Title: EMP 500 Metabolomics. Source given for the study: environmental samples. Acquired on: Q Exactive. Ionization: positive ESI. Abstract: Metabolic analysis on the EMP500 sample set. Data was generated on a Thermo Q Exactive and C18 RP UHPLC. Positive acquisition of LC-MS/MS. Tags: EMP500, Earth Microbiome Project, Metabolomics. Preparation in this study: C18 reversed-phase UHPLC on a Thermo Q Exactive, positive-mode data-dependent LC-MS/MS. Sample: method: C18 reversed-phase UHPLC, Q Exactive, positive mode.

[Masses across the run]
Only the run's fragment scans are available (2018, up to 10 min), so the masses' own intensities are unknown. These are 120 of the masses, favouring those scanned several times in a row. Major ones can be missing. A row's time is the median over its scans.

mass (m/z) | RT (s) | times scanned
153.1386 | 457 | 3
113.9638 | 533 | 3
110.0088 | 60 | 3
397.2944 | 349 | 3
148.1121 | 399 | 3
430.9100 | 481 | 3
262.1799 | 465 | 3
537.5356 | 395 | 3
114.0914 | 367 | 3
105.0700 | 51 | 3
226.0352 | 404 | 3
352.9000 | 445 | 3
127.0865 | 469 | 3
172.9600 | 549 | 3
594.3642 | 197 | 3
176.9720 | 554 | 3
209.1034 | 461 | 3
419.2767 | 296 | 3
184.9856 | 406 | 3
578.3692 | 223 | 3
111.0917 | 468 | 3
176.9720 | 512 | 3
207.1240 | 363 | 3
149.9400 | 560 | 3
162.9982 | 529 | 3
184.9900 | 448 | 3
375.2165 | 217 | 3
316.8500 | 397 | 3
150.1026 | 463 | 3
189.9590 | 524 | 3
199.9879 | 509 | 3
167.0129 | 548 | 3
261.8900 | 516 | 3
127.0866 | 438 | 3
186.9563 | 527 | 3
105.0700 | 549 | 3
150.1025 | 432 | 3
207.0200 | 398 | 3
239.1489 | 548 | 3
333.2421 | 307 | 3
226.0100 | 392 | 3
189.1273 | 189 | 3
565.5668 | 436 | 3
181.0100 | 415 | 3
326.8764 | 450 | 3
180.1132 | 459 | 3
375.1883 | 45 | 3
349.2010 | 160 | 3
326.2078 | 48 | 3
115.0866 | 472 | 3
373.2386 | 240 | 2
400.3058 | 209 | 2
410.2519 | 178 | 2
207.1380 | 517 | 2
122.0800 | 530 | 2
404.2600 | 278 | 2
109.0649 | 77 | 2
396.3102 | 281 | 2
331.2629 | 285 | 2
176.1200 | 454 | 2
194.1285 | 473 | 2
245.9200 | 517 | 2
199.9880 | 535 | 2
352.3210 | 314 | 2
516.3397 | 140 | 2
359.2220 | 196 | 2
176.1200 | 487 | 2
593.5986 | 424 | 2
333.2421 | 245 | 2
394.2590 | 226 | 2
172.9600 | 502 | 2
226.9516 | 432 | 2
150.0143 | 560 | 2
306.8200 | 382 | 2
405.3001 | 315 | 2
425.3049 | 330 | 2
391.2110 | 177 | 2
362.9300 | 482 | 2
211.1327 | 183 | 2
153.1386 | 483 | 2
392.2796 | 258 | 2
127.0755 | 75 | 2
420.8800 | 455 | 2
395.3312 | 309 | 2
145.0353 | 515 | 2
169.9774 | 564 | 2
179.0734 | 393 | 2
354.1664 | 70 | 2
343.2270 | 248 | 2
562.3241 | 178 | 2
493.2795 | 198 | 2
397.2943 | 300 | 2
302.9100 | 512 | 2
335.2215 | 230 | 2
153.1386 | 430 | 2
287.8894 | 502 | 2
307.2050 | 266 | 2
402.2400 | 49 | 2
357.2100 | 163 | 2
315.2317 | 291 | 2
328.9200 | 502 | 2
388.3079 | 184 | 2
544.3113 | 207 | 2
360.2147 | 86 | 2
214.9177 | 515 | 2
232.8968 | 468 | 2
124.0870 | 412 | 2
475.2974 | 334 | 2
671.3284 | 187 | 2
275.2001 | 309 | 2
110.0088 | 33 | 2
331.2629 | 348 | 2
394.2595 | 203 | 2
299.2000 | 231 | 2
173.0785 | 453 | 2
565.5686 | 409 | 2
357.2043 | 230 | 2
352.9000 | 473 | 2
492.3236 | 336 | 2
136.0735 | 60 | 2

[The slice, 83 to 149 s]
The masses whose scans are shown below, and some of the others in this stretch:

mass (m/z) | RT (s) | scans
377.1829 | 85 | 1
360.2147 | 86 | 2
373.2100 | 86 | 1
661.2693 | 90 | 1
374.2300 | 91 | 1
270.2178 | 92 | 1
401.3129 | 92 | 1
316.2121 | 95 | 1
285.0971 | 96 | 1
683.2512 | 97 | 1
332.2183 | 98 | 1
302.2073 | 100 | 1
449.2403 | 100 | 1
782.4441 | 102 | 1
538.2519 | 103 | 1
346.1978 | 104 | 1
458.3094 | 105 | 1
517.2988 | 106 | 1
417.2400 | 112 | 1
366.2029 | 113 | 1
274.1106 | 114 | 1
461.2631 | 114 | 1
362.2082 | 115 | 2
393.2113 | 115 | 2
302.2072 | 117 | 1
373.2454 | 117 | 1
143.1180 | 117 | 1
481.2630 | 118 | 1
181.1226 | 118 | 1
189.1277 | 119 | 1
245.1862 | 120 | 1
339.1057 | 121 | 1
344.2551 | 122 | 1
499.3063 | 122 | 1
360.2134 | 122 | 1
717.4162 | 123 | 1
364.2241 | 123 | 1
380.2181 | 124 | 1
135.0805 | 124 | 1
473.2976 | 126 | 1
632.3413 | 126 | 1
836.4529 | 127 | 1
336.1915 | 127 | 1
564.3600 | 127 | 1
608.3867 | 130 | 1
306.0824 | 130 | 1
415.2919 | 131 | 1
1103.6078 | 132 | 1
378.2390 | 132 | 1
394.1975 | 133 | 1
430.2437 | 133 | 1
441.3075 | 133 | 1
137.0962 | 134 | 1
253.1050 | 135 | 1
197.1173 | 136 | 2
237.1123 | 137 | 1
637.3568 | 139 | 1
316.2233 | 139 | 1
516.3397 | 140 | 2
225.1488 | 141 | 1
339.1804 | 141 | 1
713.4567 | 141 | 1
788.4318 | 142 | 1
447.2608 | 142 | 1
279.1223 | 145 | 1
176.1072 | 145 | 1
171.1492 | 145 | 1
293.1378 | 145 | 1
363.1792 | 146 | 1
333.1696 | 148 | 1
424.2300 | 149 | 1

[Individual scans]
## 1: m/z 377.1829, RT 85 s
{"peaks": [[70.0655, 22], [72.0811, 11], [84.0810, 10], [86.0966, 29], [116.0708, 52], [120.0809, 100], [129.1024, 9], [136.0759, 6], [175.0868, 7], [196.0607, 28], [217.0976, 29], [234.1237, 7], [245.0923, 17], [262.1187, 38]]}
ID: Likely Phe-Asn-Pro, NC(=O)CC(NC(=O)C(N)Cc1ccccc1)C(=O)N1CCCC1C(=O)O or a close isomer (C18H24N4O5, [M+H]+).
Assigned peaks: 70.0655 C4H8N+; 72.0811 C4H10N+; 84.0810 C5H10N+; 86.0966 C5H12N+; 116.0708 C5H10NO2+; 120.0809 C8H10N+; 129.1024 C6H13N2O+; 136.0759 C8H10NO+; 175.0868 C10H11N2O+; 196.0607 C9H10NO4+; 217.0976 C12H13N2O2+; 234.1237 C12H16N3O2+; 245.0923 C13H13N2O3+; 262.1187 C13H16N3O3+

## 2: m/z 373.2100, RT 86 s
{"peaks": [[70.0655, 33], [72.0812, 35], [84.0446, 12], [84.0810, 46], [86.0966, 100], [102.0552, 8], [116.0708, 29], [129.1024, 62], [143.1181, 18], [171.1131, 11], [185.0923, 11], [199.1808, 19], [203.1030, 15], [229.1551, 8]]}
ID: Low-mass fragments fit 116.0708 C5H10NO2+, 102.0552 C4H8NO2+, 86.0966 C5H12N+, 84.0810 C5H10N+, 84.0446 C4H6NO+, 72.0812 C4H10N+, 70.0655 C4H8N+. Commonly read as 86.0966 (leucine or isoleucine immonium), 84.0810 (lysine or pipecolate immonium), 70.0655 (proline immonium), though other structures fit. Ranked ion formulas (unconfirmed): C21H29N2O4+, score 0.23. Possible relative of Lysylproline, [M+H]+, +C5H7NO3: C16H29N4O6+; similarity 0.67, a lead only.

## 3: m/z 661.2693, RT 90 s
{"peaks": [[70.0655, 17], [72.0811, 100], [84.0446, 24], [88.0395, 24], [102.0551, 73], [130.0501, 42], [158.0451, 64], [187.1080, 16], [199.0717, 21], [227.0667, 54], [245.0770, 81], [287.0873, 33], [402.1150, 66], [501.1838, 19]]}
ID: Low-mass fragments fit 130.0501 C5H8NO3+, 102.0551 C4H8NO2+, 88.0395 C3H6NO2+, 84.0446 C4H6NO+, 72.0811 C4H10N+, 70.0655 C4H8N+. Commonly read as 84.0446 (glutamate or glutamine fragment), 70.0655 (proline immonium), though other structures fit.

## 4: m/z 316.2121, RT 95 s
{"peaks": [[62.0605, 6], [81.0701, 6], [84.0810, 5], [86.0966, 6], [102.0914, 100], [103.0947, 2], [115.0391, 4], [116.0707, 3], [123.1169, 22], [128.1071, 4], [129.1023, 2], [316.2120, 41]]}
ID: Likely formula C16H29NO5 ([M+H]+, ion C16H30NO5+). Likely class: Fatty Acyls.
Candidates for C16H29NO5 [M+H]+, with the chance of each: 0.11 COC(=O)CCC(=O)OCCN1C(C)(C)CC(O)CC1(C)C; 0.03 CC1(C)CC(OC(=O)CCCC(=O)O)CC(C)(C)N1CCO (in silico); 0.03 COC(=O)CCC(=O)OC1CC(C)(C)N(CCO)C(C)(C)C1 (in silico); 0.83 other
Assigned peaks: 62.0605 C2H8NO+; 81.0701 C6H9+; 84.0810 C5H10N+; 86.0966 C5H12N+; 102.0914 C5H12NO+; 115.0391 C5H7O3+; 123.1169 C9H15+; 316.2120 precursor

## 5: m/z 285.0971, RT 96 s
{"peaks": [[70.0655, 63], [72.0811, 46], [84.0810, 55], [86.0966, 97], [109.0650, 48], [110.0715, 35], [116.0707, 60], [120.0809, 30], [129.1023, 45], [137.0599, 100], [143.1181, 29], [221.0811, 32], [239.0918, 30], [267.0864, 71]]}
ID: Neutral losses: H2O to 267.0864, CH2O2 to 239.0918, CH2O2 + H2O to 221.0811. Ranked ion formulas (unconfirmed): C14H13N4O3+, score 0.67. If right, neutral C14H12N4O3, [M+H]+. Under C14H13N4O3+: assigned ions: 267.0864 C14H11N4O2+, 239.0918 C13H11N4O+, 221.0811 C13H9N4+, 137.0599 C8H9O2+, 120.0809 C8H10N+, 110.0715 C5H8N3+, 109.0650 C7H9O+, 70.0655 C4H8N+.

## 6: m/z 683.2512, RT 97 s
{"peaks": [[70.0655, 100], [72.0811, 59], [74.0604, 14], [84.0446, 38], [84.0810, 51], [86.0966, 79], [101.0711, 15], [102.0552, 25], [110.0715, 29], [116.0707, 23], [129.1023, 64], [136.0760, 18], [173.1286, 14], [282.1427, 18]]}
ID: Low-mass fragments fit 116.0707 C5H10NO2+, 102.0552 C4H8NO2+, 101.0711 C4H9N2O+, 86.0966 C5H12N+, 84.0810 C5H10N+, 84.0446 C4H6NO+, 74.0604 C3H8NO+, 72.0811 C4H10N+, 70.0655 C4H8N+. Commonly read as 86.0966 (leucine or isoleucine immonium), 84.0810 (lysine or pipecolate immonium), 84.0446 (glutamate or glutamine fragment), though other structures fit.

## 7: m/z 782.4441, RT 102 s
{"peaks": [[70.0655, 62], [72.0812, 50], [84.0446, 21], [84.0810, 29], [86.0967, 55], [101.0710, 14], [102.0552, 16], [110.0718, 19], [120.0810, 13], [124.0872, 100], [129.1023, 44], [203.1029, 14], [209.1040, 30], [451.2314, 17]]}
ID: Low-mass fragments fit 120.0810 C8H10N+, 102.0552 C4H8NO2+, 101.0710 C4H9N2O+, 86.0967 C5H12N+, 84.0810 C5H10N+, 84.0446 C4H6NO+, 72.0812 C4H10N+, 70.0655 C4H8N+. Commonly read as 86.0967 (leucine or isoleucine immonium), 84.0810 (lysine or pipecolate immonium), 84.0446 (glutamate or glutamine fragment), though other structures fit.

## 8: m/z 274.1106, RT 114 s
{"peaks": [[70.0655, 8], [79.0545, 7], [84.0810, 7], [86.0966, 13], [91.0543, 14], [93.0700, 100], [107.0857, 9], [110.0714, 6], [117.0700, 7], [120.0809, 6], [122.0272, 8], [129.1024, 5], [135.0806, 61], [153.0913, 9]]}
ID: Likely formula C12H19NO4S ([M+H]+, ion C12H20NO4S+).
Assigned peaks: 70.0655 C4H8N+; 79.0545 C6H7+; 84.0810 C5H10N+; 86.0966 C5H12N+; 91.0543 C7H7+; 93.0700 C7H9+; 107.0857 C8H11+; 117.0700 C9H9+; 120.0809 C8H10N+; 122.0272 C3H8NO2S+; 135.0806 C9H11O+; 153.0913 C9H13O2+

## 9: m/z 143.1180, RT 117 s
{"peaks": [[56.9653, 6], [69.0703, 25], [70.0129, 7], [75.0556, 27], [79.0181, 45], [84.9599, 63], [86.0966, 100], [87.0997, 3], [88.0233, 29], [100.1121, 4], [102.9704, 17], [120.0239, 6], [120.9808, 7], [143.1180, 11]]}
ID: Best ion formula, uncertain: C7H15N2O+. Possibly formed in the source.

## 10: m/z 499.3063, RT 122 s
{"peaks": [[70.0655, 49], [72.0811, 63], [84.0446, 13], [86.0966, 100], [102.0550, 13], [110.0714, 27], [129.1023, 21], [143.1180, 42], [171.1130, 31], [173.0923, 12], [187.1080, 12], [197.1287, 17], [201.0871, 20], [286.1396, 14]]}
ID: Low-mass fragments fit 102.0550 C4H8NO2+, 86.0966 C5H12N+, 84.0446 C4H6NO+, 72.0811 C4H10N+, 70.0655 C4H8N+. Commonly read as 86.0966 (leucine or isoleucine immonium), 70.0655 (proline immonium), though other structures fit.

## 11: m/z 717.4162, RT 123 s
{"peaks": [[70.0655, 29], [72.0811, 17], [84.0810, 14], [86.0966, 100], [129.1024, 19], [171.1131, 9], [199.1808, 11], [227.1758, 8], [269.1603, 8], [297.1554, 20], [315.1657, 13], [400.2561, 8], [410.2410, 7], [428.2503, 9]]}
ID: Low-mass fragments fit 86.0966 C5H12N+, 84.0810 C5H10N+, 72.0811 C4H10N+, 70.0655 C4H8N+. Commonly read as 70.0655 (proline immonium), though other structures fit. Ranked ion formulas (unconfirmed): C35H61N2O13+, score 0.08.

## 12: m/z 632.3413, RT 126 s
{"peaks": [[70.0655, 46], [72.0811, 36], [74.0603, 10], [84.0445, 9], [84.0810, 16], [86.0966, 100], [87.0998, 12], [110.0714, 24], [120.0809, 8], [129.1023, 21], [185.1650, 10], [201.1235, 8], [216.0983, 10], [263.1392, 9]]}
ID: Best ion formula, uncertain: C30H46N7O8+. A better scan would help confirm this.
Assigned peaks: 70.0655 C4H8N+; 72.0811 C4H10N+; 74.0603 C3H8NO+; 84.0445 C4H6NO+; 84.0810 C5H10N+; 86.0966 C5H12N+; 110.0714 C5H8N3+; 120.0809 C8H10N+; 129.1023 C6H13N2O+; 185.1650 C10H21N2O+; 201.1235 C9H17N2O3+; 263.1392 C14H19N2O3+

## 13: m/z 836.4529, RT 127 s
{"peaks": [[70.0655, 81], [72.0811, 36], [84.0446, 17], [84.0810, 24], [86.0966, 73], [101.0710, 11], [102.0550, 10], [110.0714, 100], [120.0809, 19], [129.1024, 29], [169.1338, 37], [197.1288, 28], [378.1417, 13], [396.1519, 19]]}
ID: Low-mass fragments fit 120.0809 C8H10N+, 102.0550 C4H8NO2+, 101.0710 C4H9N2O+, 86.0966 C5H12N+, 84.0810 C5H10N+, 84.0446 C4H6NO+, 72.0811 C4H10N+, 70.0655 C4H8N+. Commonly read as 120.0809 (phenylalanine immonium), 86.0966 (leucine or isoleucine immonium), 84.0810 (lysine or pipecolate immonium), though other structures fit.

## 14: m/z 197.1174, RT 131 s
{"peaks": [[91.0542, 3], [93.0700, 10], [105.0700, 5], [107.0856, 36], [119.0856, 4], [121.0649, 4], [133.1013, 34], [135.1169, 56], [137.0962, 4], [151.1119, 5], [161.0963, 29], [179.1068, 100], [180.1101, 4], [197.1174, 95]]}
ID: [M+H]+ of Loliolide (C11H16O3); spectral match. CC1(C)CC(O)CC2(C)OC(=O)C=C12.
Assigned peaks: 91.0542 C7H7+; 93.0700 C7H9+; 105.0700 C8H9+; 107.0856 C8H11+; 119.0856 C9H11+; 121.0649 C8H9O+; 135.1169 C10H15+; 137.0962 C9H13O+; 151.1119 C10H15O+; 161.0963 C11H13O+; 179.1068 C11H15O2+; 197.1174 precursor

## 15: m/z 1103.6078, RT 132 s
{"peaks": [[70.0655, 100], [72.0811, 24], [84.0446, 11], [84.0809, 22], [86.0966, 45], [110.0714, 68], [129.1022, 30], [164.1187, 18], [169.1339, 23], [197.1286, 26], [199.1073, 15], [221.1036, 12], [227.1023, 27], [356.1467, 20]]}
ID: Best ion formula, uncertain: C51H83N12O15+.
Assigned peaks: 70.0655 C4H8N+; 72.0811 C4H10N+; 84.0446 C4H6NO+; 84.0809 C5H10N+; 86.0966 C5H12N+; 110.0714 C5H8N3+; 129.1022 C6H13N2O+; 164.1187 C9H14N3+; 169.1339 C9H17N2O+; 197.1286 C10H17N2O2+; 199.1073 C9H15N2O3+; 221.1036 C10H13N4O2+; 227.1023 C10H15N2O4+

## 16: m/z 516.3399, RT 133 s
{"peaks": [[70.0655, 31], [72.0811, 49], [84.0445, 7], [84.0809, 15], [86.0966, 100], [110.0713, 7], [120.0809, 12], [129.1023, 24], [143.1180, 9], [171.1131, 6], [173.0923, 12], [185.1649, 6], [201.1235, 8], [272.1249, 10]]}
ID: Likely formula C24H45N5O7 ([M+H]+, ion C24H46N5O7+).
Assigned peaks: 70.0655 C4H8N+; 72.0811 C4H10N+; 84.0445 C4H6NO+; 84.0809 C5H10N+; 86.0966 C5H12N+; 110.0713 C5H8N3+; 120.0809 C8H10N+; 129.1023 C6H13N2O+; 143.1180 C7H15N2O+; 171.1131 C8H15N2O2+; 173.0923 C7H13N2O3+; 185.1649 C10H21N2O+; 201.1235 C9H17N2O3+; 272.1249 C11H18N3O5+

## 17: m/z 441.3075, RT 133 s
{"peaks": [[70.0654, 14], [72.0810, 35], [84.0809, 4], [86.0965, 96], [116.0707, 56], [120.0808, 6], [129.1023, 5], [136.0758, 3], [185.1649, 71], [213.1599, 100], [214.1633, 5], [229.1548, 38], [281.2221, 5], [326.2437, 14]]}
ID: Likely formula C22H40N4O5 ([M+H]+, ion C22H41N4O5+).
Assigned peaks: 70.0654 C4H8N+; 72.0810 C4H10N+; 84.0809 C5H10N+; 86.0965 C5H12N+; 116.0707 C5H10NO2+; 120.0808 C8H10N+; 129.1023 C6H13N2O+; 185.1649 C10H21N2O+; 213.1599 C11H21N2O2+; 229.1548 C11H21N2O3+; 281.2221 C16H29N2O2+; 326.2437 C17H32N3O3+

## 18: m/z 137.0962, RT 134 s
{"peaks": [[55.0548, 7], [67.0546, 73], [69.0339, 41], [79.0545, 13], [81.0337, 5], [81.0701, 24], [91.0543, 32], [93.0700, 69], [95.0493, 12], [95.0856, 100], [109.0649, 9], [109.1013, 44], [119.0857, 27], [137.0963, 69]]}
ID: Ion formula C9H13O+; adduct and structure open.
Assigned peaks: 55.0548 C4H7+; 67.0546 C5H7+; 69.0339 C4H5O+; 79.0545 C6H7+; 81.0337 C5H5O+; 81.0701 C6H9+; 91.0543 C7H7+; 93.0700 C7H9+; 95.0493 C6H7O+; 95.0856 C7H11+; 109.0649 C7H9O+; 109.1013 C8H13+; 119.0857 C9H11+; 137.0963 precursor

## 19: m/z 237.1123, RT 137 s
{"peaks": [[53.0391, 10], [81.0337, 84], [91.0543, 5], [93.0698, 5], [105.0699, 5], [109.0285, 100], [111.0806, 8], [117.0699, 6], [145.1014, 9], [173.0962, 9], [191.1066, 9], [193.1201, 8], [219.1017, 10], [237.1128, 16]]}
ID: Ion formula C13H17O4+; adduct and structure open.
Candidates for C13H16O4 [M+H]+, with the chance of each: 0.09 O=Cc1ccc(COC(=O)C2CCCCC2)o1 (in silico); 0.04 [5-[(5-ethylfuran-2-yl)methoxymethyl]furan-2-yl]methanol, CCc1ccc(COCc2ccc(CO)o2)o1; 0.87 other
Assigned peaks: 53.0391 C4H5+; 81.0337 C5H5O+; 91.0543 C7H7+; 93.0698 C7H9+; 105.0699 C8H9+; 109.0285 C6H5O2+; 111.0806 C7H11O+; 117.0699 C9H9+; 173.0962 C12H13O+; 191.1066 C12H15O2+; 219.1017 C13H15O3+; 237.1128 precursor

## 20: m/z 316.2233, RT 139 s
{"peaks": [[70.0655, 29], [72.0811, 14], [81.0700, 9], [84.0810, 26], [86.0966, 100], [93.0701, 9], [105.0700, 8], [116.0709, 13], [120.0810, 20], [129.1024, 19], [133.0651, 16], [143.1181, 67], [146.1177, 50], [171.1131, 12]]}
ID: Likely formula C15H29N3O4 ([M+H]+, ion C15H30N3O4+). A better scan would help confirm this.
Candidates for C15H29N3O4 [M+H]+, with the chance of each: 0.06 Ala-Ile-Ile, CCC(C)C(NC(=O)C(NC(=O)C(C)N)C(C)CC)C(=O)O; 0.05 Ala-Ile-Leu, CCC(C)C(NC(=O)C(C)N)C(=O)NC(CC(C)C)C(=O)O; 0.04 Ala-Leu-Ile, CCC(C)C(NC(=O)C(CC(C)C)NC(=O)C(C)N)C(=O)O; 0.03 Ala-Leu-Leu, CC(C)CC(NC(=O)C(CC(C)C)NC(=O)C(C)N)C(=O)O; 0.82 other
Assigned peaks: 70.0655 C4H8N+; 72.0811 C4H10N+; 81.0700 C6H9+; 84.0810 C5H10N+; 86.0966 C5H12N+; 93.0701 C7H9+; 105.0700 C8H9+; 116.0709 C5H10NO2+; 120.0810 C8H10N+; 129.1024 C6H13N2O+; 133.0651 C9H9O+; 143.1181 C7H15N2O+; 146.1177 C7H16NO2+; 171.1131 C8H15N2O2+

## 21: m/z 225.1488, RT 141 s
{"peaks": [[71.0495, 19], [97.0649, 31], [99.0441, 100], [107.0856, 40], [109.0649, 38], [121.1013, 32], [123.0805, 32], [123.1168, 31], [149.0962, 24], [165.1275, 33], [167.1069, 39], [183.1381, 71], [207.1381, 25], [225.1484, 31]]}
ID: Formula only (level 4): ion C13H21O3+; adduct uncertain.
Assigned peaks: 71.0495 C4H7O+; 97.0649 C6H9O+; 99.0441 C5H7O2+; 107.0856 C8H11+; 109.0649 C7H9O+; 123.0805 C8H11O+; 123.1168 C9H15+; 149.0962 C10H13O+; 165.1275 C11H17O+; 167.1069 C10H15O2+; 183.1381 C11H19O2+; 207.1381 C13H19O2+; 225.1484 precursor

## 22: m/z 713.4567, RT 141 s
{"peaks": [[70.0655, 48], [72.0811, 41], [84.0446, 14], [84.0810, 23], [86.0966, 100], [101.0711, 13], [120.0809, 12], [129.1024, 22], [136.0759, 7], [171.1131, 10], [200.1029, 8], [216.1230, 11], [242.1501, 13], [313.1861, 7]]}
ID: Best ion formula, uncertain: C33H61N8O9+.
Assigned peaks: 70.0655 C4H8N+; 72.0811 C4H10N+; 84.0446 C4H6NO+; 84.0810 C5H10N+; 86.0966 C5H12N+; 101.0711 C4H9N2O+; 120.0809 C8H10N+; 129.1024 C6H13N2O+; 136.0759 C8H10NO+; 171.1131 C8H15N2O2+; 200.1029 C8H14N3O3+; 216.1230 C10H18NO4+; 242.1501 C11H20N3O3+

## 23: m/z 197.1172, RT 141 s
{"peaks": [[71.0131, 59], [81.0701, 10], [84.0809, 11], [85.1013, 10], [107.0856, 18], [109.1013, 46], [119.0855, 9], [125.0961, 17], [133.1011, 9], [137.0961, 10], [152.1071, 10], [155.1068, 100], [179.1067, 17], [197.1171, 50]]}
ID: Level 4: C11H17O3+.
Assigned peaks: 71.0131 C3H3O2+; 81.0701 C6H9+; 85.1013 C6H13+; 107.0856 C8H11+; 109.1013 C8H13+; 119.0855 C9H11+; 125.0961 C8H13O+; 137.0961 C9H13O+; 155.1068 C9H15O2+; 179.1067 C11H15O2+; 197.1171 precursor

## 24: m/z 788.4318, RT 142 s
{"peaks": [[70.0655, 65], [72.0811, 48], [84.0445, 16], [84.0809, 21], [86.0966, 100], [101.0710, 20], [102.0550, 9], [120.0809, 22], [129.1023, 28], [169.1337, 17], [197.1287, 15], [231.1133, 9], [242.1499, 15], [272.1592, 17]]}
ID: Low-mass fragments fit 120.0809 C8H10N+, 102.0550 C4H8NO2+, 101.0710 C4H9N2O+, 86.0966 C5H12N+, 84.0809 C5H10N+, 84.0445 C4H6NO+, 72.0811 C4H10N+, 70.0655 C4H8N+. Commonly read as 120.0809 (phenylalanine immonium), 86.0966 (leucine or isoleucine immonium), 84.0809 (lysine or pipecolate immonium), though other structures fit.

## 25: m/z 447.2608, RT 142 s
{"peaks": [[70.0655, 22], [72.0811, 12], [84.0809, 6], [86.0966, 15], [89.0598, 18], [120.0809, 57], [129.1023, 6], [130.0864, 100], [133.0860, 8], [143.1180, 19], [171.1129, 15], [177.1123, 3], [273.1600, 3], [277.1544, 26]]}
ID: Best ion formula, uncertain: C23H35N4O5+. A better scan would help confirm this.
Assigned peaks: 70.0655 C4H8N+; 72.0811 C4H10N+; 84.0809 C5H10N+; 86.0966 C5H12N+; 120.0809 C8H10N+; 129.1023 C6H13N2O+; 130.0864 C6H12NO2+; 143.1180 C7H15N2O+; 171.1129 C8H15N2O2+; 277.1544 C15H21N2O3+

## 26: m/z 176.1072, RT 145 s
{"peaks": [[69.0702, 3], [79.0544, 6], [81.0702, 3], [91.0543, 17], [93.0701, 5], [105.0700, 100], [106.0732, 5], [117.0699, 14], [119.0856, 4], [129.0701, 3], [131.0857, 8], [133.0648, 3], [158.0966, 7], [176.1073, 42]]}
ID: Ion formula C11H14NO+; adduct and structure open.
Assigned peaks: 79.0544 C6H7+; 91.0543 C7H7+; 93.0701 C7H9+; 105.0700 C8H9+; 117.0699 C9H9+; 119.0856 C9H11+; 158.0966 C11H12N+; 176.1073 precursor

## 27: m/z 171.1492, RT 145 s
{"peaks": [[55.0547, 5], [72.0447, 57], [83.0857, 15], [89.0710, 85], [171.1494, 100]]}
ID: Likely formula C9H18N2O ([M+H]+, ion C9H19N2O+).
Candidates for C9H18N2O [M+H]+, with the chance of each: 0.28 3-Cyclohexyl-1,1-dimethylurea, CN(C)C(=O)NC1CCCCC1; 0.72 other
Assigned peaks: 55.0547 C4H7+; 72.0447 C3H6NO+; 83.0857 C6H11+; 89.0710 C3H9N2O+; 171.1494 precursor

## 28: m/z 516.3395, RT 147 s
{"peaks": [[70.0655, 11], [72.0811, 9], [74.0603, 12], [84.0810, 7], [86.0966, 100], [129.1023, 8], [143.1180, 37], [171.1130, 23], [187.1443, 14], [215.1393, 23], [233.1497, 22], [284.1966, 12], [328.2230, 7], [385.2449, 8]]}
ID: Likely formula C24H45N5O7 ([M+H]+, ion C24H46N5O7+). Likely class: Carboxylic acids and derivatives.
Assigned peaks: 70.0655 C4H8N+; 72.0811 C4H10N+; 74.0603 C3H8NO+; 84.0810 C5H10N+; 86.0966 C5H12N+; 129.1023 C6H13N2O+; 143.1180 C7H15N2O+; 171.1130 C8H15N2O2+; 187.1443 C9H19N2O2+; 215.1393 C10H19N2O3+; 233.1497 C10H21N2O4+; 284.1966 C14H26N3O3+; 328.2230 C16H30N3O4+; 385.2449 C18H33N4O5+

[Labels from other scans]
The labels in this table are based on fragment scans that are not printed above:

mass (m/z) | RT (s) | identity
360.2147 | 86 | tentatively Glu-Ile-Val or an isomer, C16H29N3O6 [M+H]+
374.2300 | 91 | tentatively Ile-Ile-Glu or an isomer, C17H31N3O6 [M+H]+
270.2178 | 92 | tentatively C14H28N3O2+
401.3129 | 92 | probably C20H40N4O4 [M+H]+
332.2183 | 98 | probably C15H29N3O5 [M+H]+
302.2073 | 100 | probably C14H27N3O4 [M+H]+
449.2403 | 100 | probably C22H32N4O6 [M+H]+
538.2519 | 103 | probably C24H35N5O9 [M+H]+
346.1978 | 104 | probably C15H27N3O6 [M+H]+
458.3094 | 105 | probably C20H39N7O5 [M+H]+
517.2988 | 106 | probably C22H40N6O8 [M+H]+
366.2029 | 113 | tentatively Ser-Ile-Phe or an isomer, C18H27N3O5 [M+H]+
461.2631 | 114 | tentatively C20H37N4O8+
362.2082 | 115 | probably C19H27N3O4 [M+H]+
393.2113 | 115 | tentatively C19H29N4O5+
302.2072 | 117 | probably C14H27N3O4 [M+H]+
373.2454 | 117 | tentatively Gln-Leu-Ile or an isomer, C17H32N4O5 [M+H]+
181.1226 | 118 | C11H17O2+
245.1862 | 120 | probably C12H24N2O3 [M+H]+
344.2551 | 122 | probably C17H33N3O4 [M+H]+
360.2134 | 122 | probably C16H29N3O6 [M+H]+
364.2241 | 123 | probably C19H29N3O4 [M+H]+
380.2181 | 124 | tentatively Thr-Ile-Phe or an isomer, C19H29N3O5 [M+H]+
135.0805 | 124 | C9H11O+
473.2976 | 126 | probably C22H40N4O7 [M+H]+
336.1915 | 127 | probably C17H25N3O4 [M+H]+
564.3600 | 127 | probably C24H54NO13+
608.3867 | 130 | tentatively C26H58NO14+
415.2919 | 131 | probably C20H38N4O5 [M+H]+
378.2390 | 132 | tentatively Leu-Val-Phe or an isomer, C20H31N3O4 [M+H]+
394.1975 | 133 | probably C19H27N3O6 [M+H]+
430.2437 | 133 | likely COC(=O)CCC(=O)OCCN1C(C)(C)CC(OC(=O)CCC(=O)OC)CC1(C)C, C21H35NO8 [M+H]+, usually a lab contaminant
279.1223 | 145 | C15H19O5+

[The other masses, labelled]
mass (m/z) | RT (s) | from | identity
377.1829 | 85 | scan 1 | likely Phe-Asn-Pro or an isomer, C18H24N4O5 [M+H]+
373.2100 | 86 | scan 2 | not assigned
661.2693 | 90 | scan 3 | not assigned
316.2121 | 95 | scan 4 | probably C16H29NO5 [M+H]+
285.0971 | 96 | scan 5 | not assigned
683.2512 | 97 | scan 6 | not assigned
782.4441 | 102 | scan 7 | not assigned
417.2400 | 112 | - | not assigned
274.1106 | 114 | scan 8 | probably C12H19NO4S [M+H]+
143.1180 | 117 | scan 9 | tentatively C7H15N2O+
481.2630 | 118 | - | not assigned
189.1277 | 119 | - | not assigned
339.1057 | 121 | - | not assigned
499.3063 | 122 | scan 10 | not assigned
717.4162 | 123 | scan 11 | not assigned
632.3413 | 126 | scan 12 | tentatively C30H46N7O8+
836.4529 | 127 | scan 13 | not assigned
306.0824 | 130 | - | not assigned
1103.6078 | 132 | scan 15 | tentatively C51H83N12O15+
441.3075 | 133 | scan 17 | probably C22H40N4O5 [M+H]+
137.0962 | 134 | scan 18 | C9H13O+
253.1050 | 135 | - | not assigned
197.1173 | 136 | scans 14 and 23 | putatively Loliolide, C11H16O3 [M+H]+
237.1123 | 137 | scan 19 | C13H17O4+
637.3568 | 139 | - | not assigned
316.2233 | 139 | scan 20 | probably C15H29N3O4 [M+H]+
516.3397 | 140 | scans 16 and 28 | probably C24H45N5O7 [M+H]+
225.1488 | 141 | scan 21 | C13H21O3+
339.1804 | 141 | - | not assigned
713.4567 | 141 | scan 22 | tentatively C33H61N8O9+
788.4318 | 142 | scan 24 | not assigned
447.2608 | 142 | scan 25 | tentatively C23H35N4O5+
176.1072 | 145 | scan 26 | C11H14NO+
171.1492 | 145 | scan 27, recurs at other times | probably C9H18N2O [M+H]+ (perhaps background, or a peak's tail)
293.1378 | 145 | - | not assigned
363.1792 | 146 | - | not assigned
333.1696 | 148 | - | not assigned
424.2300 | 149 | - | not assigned